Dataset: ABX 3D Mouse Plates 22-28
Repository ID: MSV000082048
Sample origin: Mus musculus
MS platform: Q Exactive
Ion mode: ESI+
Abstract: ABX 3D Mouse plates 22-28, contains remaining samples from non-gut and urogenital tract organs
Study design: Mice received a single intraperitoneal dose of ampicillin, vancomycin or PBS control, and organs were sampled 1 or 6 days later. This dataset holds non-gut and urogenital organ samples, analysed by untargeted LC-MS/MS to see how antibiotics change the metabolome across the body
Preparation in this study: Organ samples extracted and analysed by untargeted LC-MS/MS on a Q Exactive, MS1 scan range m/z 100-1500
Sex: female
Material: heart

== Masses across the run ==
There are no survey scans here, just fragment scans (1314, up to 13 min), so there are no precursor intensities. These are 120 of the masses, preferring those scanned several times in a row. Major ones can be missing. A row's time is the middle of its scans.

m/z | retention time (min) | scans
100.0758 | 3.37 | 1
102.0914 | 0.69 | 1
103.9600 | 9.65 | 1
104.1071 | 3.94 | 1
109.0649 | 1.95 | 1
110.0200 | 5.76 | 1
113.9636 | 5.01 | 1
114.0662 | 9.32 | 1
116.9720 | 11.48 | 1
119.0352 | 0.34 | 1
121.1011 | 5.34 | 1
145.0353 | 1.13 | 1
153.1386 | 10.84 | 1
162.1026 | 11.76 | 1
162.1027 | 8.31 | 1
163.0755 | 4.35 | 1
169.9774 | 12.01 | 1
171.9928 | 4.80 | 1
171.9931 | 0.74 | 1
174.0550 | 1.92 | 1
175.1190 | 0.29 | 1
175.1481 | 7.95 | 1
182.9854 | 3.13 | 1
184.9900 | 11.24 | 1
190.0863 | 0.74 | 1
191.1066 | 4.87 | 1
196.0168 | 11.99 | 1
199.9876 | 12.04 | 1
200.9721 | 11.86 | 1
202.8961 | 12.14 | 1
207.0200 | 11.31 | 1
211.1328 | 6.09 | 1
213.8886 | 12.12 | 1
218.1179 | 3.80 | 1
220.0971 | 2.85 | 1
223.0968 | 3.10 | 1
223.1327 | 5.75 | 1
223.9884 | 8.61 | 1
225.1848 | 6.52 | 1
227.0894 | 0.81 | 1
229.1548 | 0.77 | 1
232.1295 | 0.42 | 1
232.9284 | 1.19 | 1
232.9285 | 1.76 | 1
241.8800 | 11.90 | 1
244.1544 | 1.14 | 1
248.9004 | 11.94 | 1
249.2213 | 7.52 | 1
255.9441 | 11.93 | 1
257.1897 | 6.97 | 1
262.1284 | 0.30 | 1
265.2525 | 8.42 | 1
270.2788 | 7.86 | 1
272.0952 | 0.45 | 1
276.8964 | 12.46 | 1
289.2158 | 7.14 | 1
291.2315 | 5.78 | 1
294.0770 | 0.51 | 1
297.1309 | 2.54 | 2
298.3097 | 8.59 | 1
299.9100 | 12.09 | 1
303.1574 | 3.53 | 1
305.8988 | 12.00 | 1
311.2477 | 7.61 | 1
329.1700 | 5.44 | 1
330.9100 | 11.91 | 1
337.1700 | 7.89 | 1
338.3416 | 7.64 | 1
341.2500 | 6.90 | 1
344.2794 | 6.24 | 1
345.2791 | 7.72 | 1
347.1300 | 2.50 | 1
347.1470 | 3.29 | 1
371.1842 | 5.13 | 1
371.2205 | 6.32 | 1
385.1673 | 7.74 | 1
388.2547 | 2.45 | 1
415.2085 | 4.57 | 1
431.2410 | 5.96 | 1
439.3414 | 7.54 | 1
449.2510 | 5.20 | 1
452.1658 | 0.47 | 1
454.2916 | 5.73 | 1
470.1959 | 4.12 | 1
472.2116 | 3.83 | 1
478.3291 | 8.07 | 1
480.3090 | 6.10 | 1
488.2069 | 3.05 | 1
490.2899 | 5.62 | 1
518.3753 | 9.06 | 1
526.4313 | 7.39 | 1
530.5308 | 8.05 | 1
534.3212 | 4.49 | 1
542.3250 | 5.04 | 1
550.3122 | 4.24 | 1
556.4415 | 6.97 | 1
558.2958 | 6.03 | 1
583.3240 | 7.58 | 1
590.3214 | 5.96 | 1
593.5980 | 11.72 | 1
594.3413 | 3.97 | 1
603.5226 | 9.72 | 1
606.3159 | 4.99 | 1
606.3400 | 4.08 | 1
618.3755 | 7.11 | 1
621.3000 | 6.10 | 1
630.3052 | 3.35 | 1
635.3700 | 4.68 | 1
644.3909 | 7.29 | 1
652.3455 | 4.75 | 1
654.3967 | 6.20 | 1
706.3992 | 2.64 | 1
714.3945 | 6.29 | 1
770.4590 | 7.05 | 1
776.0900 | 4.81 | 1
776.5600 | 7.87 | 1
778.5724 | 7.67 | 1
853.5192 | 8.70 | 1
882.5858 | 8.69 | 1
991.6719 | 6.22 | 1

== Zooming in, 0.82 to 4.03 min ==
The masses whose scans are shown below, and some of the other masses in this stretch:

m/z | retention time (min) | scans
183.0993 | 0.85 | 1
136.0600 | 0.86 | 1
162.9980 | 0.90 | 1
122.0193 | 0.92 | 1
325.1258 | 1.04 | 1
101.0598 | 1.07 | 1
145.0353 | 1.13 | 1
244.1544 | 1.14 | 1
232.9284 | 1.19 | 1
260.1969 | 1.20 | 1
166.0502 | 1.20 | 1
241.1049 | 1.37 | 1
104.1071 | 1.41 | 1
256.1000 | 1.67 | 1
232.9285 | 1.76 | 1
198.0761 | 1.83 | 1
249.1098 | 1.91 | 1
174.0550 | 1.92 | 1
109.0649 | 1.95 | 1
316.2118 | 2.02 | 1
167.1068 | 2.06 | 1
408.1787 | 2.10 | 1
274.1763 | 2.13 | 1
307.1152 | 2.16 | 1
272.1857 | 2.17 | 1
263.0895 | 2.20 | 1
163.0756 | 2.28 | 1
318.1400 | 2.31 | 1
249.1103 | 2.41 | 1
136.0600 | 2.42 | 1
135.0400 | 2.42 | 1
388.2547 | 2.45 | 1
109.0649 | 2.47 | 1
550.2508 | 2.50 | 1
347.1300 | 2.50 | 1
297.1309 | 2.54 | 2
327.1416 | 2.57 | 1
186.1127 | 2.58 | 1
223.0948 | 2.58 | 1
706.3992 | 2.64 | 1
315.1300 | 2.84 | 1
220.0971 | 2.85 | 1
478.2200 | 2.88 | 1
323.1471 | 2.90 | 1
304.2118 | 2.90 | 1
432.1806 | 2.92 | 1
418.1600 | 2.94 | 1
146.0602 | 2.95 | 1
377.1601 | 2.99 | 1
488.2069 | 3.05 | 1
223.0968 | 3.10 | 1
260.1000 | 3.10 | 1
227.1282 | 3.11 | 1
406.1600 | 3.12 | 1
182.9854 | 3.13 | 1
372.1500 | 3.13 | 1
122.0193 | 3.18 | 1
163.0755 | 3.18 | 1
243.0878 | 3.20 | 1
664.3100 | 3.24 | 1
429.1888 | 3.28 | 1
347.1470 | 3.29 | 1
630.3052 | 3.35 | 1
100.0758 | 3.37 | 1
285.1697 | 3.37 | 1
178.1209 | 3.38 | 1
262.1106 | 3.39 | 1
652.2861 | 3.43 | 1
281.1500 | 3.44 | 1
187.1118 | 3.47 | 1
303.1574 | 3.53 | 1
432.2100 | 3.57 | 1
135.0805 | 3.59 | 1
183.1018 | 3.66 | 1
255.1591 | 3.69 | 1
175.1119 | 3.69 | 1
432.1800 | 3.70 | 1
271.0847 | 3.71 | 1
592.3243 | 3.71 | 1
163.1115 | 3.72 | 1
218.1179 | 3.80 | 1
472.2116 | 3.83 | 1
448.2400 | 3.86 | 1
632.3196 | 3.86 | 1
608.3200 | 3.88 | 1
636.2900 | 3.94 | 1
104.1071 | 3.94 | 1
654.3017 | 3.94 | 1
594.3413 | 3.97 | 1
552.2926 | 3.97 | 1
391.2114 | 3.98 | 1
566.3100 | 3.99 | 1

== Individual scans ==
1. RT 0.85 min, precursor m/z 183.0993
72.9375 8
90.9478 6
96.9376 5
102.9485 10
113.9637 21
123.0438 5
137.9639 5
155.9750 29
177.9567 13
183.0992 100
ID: Reads as inorganic or metal-containing ion. (p = 0.80)

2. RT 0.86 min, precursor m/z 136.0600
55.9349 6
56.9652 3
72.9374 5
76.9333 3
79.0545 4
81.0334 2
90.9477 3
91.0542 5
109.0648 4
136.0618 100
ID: No confident match or formula.

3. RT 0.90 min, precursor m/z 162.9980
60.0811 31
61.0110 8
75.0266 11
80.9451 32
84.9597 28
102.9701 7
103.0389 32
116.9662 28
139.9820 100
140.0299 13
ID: Reads as inorganic or metal-containing ion. (p = 0.80)

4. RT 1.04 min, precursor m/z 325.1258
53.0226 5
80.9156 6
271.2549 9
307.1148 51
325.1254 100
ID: Tentative composition C14H22NaO7+. (p = 0.85).
Assigned peaks:
  307.1148 C14H20NaO6+
  325.1254 C14H22NaO7+ (precursor)

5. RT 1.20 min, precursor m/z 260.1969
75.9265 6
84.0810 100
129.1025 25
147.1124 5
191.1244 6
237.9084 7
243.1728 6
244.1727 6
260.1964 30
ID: Tentatively H-Lys-Leu-OH, CC(C)CC(NC(=O)C(N)CCCCN)C(=O)O or a related isomer (C12H25N3O3, [M+H]+). (p = 0.56). Class: Carboxylic acids and derivatives.
Assigned peaks:
  84.0810 C5H10N+
  129.1025 C6H13N2O+
  147.1124 C6H15N2O2+
  260.1964 C12H26N3O3+ (precursor)

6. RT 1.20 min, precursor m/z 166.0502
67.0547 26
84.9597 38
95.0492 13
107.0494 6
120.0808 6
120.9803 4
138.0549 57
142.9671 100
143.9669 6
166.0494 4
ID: Composition C8H8NO3+; not identified further. A better scan would help confirm this. Much of the strong signal is not assigned to this ion.

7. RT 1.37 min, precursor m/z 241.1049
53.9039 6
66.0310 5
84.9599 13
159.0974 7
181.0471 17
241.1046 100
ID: Tentative composition C10H18NaO5+. A better scan would help confirm this.

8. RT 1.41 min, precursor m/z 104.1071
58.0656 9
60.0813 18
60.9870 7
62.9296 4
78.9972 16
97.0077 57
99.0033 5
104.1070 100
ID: Composition C5H14NO+; not identified further.

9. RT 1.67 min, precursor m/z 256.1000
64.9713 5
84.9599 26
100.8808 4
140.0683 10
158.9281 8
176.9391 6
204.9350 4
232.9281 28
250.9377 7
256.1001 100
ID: Reads as inorganic or metal-containing ion. (p = 0.80)

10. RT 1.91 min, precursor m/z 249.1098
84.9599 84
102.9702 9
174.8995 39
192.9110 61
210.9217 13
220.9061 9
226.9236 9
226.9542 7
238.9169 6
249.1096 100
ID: Reads as inorganic or metal-containing ion. (p = 0.80)

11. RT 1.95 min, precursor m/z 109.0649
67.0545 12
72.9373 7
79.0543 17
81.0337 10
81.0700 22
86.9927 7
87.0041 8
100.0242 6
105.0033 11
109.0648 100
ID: Likely formula C7H8O ([M+H]+, ion C7H9O+). (p = 0.82).
Assigned peaks:
  67.0545 C5H7+
  79.0543 C6H7+
  81.0337 C5H5O+
  81.0700 C6H9+
  109.0648 C7H9O+ (precursor)

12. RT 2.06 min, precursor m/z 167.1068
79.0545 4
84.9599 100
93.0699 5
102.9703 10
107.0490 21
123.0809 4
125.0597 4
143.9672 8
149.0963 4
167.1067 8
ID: Composition C10H15O2+; not identified further. A better scan would help confirm this. Much of the strong signal is not assigned to this ion.

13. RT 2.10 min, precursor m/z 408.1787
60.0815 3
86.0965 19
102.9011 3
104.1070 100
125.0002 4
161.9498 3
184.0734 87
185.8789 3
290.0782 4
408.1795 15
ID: Small ions: 104.1070 C5H14NO+, 86.0965 C5H12N+. Possible markers: 104.1070 (choline). Tentative formulas, best first: C17H31NO8P+, score 0.17.

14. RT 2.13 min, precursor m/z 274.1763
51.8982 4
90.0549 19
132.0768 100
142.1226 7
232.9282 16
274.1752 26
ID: Small ions: 142.1226 C8H16NO+, 90.0549 C3H8NO2+. Tentative formulas, best first: C12H24N3O4+, score 0.46.

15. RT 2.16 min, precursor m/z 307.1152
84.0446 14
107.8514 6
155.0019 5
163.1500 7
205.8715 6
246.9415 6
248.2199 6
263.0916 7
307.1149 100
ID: Tentative composition C14H20NaO6+. A better scan would help confirm this.

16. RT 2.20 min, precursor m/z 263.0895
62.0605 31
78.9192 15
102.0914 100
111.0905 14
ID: Tentative composition C12H16NaO5+. A better scan would help confirm this. Much of the strong signal is not assigned to this ion.

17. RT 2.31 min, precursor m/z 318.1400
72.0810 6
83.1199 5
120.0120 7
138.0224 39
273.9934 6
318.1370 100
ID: Small ions: 72.0810 C4H10N+. Tentative formulas, best first: C17H18F2N3O+, score 0.19.

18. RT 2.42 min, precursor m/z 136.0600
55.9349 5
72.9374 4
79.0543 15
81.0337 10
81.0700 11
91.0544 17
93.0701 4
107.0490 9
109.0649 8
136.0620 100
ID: Unassigned.

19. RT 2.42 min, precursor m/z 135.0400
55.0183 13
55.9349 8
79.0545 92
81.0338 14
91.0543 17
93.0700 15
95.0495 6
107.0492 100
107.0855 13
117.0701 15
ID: Small ions: 95.0495 C6H7O+, 81.0338 C5H5O+, 79.0545 C6H7+.

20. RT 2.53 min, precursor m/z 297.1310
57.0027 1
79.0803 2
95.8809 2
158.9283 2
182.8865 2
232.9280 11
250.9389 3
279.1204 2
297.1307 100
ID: Reads as inorganic or metal-containing ion. A better scan would help confirm this. (p = 0.78)

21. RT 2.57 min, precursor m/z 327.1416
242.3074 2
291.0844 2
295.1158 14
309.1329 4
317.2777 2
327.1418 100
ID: Tentative composition C14H24NaO7+. This ion alone may not settle the call. (p = 0.62).
Assigned peaks:
  295.1158 C13H20NaO6+
  327.1418 C14H24NaO7+ (precursor)

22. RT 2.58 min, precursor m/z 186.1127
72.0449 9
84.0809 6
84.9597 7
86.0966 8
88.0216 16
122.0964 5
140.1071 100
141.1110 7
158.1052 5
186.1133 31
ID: Likely formula C9H15NO3 ([M+H]+, ion C9H16NO3+). (p = 0.87).
Assigned peaks:
  72.0449 C3H6NO+
  84.0809 C5H10N+
  86.0966 C5H12N+
  122.0964 C8H12N+
  140.1071 C8H14NO+
  186.1133 C9H16NO3+ (precursor)

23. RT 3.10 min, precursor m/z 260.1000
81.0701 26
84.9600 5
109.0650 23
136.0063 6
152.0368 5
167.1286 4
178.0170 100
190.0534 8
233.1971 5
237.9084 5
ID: Small ions: 109.0650 C7H9O+, 81.0701 C6H9+.

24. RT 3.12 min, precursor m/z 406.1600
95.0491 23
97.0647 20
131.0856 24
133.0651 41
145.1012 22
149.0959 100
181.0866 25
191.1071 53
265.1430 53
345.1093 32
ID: Small ions: 149.0959 C10H13O+, 145.1012 C11H13+, 131.0856 C10H11+, 97.0647 C6H9O+, 95.0491 C6H7O+. Tentative formulas, best first: C19H24N3O7+, score 0.11.

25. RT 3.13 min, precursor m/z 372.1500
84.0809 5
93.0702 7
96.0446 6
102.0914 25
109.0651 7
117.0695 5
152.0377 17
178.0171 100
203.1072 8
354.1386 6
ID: Small ions: 117.0695 C9H9+, 109.0651 C7H9O+, 102.0914 C5H12NO+, 96.0446 C5H6NO+, 93.0702 C7H9+, 84.0809 C5H10N+.

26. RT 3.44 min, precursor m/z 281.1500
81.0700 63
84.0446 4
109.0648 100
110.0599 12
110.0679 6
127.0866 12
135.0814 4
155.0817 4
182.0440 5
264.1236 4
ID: Tentative formulas, best first: C14H21N2O4+, score 0.80; C12H26O5P+, score 0.12. The first would be C14H20N2O4 as [M+H]+. If C14H21N2O4+: assigned product ions: 264.1236 C14H18NO4+, 182.0440 C8H8NO4+, 127.0866 C6H11N2O+, 110.0599 C6H8NO+, 109.0648 C7H9O+, 81.0700 C6H9+.

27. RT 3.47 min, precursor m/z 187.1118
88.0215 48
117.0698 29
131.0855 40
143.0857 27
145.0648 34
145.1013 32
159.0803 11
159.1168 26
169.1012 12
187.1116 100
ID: Composition C13H15O+; not identified further. (p = 0.99).
Assigned peaks:
  117.0698 C9H9+
  131.0855 C10H11+
  143.0857 C11H11+
  145.0648 C10H9O+
  145.1013 C11H13+
  159.0803 C11H11O+
  159.1168 C12H15+
  169.1012 C13H13+
  187.1116 C13H15O+ (precursor)

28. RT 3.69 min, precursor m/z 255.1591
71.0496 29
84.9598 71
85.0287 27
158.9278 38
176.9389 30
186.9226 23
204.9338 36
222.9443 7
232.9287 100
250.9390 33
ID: Composition C14H23O4+; not identified further. A better scan would help confirm this. Much of the strong signal is not assigned to this ion.

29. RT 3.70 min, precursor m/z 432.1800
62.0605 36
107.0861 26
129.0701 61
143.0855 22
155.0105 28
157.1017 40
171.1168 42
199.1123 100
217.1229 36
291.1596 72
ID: Tentative formulas, best first: C26H26NO5+, score 0.67. If C26H26NO5+: peaks explained: 217.1229 C14H17O2+, 199.1123 C14H15O+, 171.1168 C13H15+, 157.1017 C12H13+, 143.0855 C11H11+, 129.0701 C10H9+, 107.0861 C8H11+, 62.0605 C2H8NO+.

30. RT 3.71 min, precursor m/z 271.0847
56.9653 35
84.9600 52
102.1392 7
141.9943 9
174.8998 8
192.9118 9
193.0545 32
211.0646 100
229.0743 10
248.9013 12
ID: Likely calcium adduct ion: CaC11H19O5+. (p = 0.71)

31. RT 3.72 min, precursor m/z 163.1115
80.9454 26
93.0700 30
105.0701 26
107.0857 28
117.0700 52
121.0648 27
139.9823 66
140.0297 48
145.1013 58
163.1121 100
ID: Composition C11H15O+; not identified further. (p = 1.00).
Assigned peaks:
  93.0700 C7H9+
  105.0701 C8H9+
  107.0857 C8H11+
  117.0700 C9H9+
  121.0648 C8H9O+
  145.1013 C11H13+
  163.1121 C11H15O+ (precursor)

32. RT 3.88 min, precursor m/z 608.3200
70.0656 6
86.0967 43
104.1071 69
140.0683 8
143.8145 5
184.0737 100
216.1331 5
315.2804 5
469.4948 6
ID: Small ions: 104.1071 C5H14NO+, 86.0967 C5H12N+, 70.0656 C4H8N+. Possible markers: 104.1071 (choline).

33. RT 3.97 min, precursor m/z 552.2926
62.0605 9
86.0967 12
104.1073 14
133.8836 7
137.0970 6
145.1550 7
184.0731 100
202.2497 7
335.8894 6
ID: Small ions: 104.1073 C5H14NO+, 86.0967 C5H12N+, 62.0605 C2H8NO+. Tentative formulas, best first: C25H47NO10P+, score 0.29; C30H43NNaO7+, score 0.21.

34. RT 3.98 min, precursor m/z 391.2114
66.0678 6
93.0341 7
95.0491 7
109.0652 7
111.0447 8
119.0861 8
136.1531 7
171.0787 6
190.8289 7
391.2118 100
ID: Tentative composition C22H31O6+. (p = 0.72).
Assigned peaks:
  93.0341 C6H5O+
  95.0491 C6H7O+
  109.0652 C7H9O+
  111.0447 C6H7O2+
  119.0861 C9H11+
  391.2118 C22H31O6+ (precursor)

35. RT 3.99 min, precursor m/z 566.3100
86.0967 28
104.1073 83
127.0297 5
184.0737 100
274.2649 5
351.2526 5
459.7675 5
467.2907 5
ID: Tentative composition C26H49NO10P+. (p = 0.63).
Assigned peaks:
  86.0967 C5H12N+
  104.1073 C5H14NO+
  184.0737 C5H15NO4P+
  351.2526 C21H35O4+

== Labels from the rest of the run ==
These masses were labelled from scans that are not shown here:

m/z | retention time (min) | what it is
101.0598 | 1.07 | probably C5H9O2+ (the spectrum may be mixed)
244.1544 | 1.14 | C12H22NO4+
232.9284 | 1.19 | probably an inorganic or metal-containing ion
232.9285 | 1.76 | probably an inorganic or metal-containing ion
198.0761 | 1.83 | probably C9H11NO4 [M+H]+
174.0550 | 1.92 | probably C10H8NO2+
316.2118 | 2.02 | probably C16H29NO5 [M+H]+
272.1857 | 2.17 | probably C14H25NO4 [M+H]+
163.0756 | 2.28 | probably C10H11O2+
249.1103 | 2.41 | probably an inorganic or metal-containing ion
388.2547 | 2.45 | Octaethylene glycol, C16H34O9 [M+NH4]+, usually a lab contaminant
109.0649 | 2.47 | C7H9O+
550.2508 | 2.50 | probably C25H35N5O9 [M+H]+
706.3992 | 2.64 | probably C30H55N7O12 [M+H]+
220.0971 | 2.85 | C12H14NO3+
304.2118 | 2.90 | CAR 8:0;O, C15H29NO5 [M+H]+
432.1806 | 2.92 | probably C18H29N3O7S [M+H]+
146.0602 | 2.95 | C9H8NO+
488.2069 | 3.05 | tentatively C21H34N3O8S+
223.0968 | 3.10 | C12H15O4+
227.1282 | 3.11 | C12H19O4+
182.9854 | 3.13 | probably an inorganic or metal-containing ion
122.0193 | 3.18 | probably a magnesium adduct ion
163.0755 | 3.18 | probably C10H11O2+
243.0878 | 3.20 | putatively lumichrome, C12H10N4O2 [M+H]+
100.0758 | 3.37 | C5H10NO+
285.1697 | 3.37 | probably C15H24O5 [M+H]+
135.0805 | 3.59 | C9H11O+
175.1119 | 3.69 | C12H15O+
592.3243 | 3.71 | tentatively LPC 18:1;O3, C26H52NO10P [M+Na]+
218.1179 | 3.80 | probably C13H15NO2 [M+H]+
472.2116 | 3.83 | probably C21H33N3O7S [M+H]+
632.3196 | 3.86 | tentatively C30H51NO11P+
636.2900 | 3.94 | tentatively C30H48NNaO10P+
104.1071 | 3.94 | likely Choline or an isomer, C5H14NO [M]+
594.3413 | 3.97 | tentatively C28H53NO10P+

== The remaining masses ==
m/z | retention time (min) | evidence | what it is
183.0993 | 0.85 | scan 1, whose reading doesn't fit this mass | unlabelled
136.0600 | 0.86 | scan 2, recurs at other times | unlabelled (perhaps background, or a peak's tail)
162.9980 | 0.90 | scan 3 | probably an inorganic or metal-containing ion
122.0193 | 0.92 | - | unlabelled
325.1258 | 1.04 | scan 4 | tentatively C14H22NaO7+
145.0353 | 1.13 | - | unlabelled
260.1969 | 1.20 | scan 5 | tentatively H-Lys-Leu-OH or an isomer, C12H25N3O3 [M+H]+
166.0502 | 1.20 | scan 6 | probably C8H8NO3+ (the spectrum may be mixed)
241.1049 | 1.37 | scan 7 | tentatively C10H18NaO5+
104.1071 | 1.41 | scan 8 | probably C5H14NO+
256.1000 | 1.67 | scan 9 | probably an inorganic or metal-containing ion
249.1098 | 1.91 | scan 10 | probably an inorganic or metal-containing ion
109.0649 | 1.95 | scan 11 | probably C7H8O [M+H]+
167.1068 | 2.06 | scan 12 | probably C10H15O2+ (the spectrum may be mixed)
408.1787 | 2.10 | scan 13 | unlabelled
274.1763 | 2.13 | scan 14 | unlabelled
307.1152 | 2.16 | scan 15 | tentatively C14H20NaO6+
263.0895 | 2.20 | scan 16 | tentatively C12H16NaO5+ (the spectrum may be mixed)
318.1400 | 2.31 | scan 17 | unlabelled
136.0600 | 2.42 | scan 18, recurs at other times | unlabelled (perhaps background, or a peak's tail)
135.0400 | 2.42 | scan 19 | unlabelled
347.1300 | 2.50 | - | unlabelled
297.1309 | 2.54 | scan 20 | probably an inorganic or metal-containing ion
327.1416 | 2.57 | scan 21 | tentatively C14H24NaO7+
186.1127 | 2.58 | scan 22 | probably C9H15NO3 [M+H]+
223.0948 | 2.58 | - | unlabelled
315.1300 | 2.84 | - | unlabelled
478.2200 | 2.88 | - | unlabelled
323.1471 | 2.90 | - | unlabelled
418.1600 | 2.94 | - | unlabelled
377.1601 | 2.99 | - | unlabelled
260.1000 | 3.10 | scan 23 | unlabelled
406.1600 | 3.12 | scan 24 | unlabelled
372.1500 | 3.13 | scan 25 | unlabelled
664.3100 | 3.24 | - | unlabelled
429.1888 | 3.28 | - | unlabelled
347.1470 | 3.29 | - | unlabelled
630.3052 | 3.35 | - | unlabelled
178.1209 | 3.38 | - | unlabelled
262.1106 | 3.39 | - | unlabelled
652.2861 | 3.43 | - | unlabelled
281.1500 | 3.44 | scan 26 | unlabelled
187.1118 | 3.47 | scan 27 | C13H15O+
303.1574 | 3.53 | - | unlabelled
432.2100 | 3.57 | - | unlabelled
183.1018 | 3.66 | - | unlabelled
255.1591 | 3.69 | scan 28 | probably C14H23O4+ (the spectrum may be mixed)
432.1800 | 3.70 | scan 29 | unlabelled
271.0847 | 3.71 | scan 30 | probably a calcium adduct ion
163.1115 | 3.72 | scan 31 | C11H15O+
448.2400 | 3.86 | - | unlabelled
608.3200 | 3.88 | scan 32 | unlabelled
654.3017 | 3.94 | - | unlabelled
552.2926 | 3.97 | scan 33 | unlabelled
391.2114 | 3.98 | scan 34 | tentatively C22H31O6+
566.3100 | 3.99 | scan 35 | tentatively C26H49NO10P+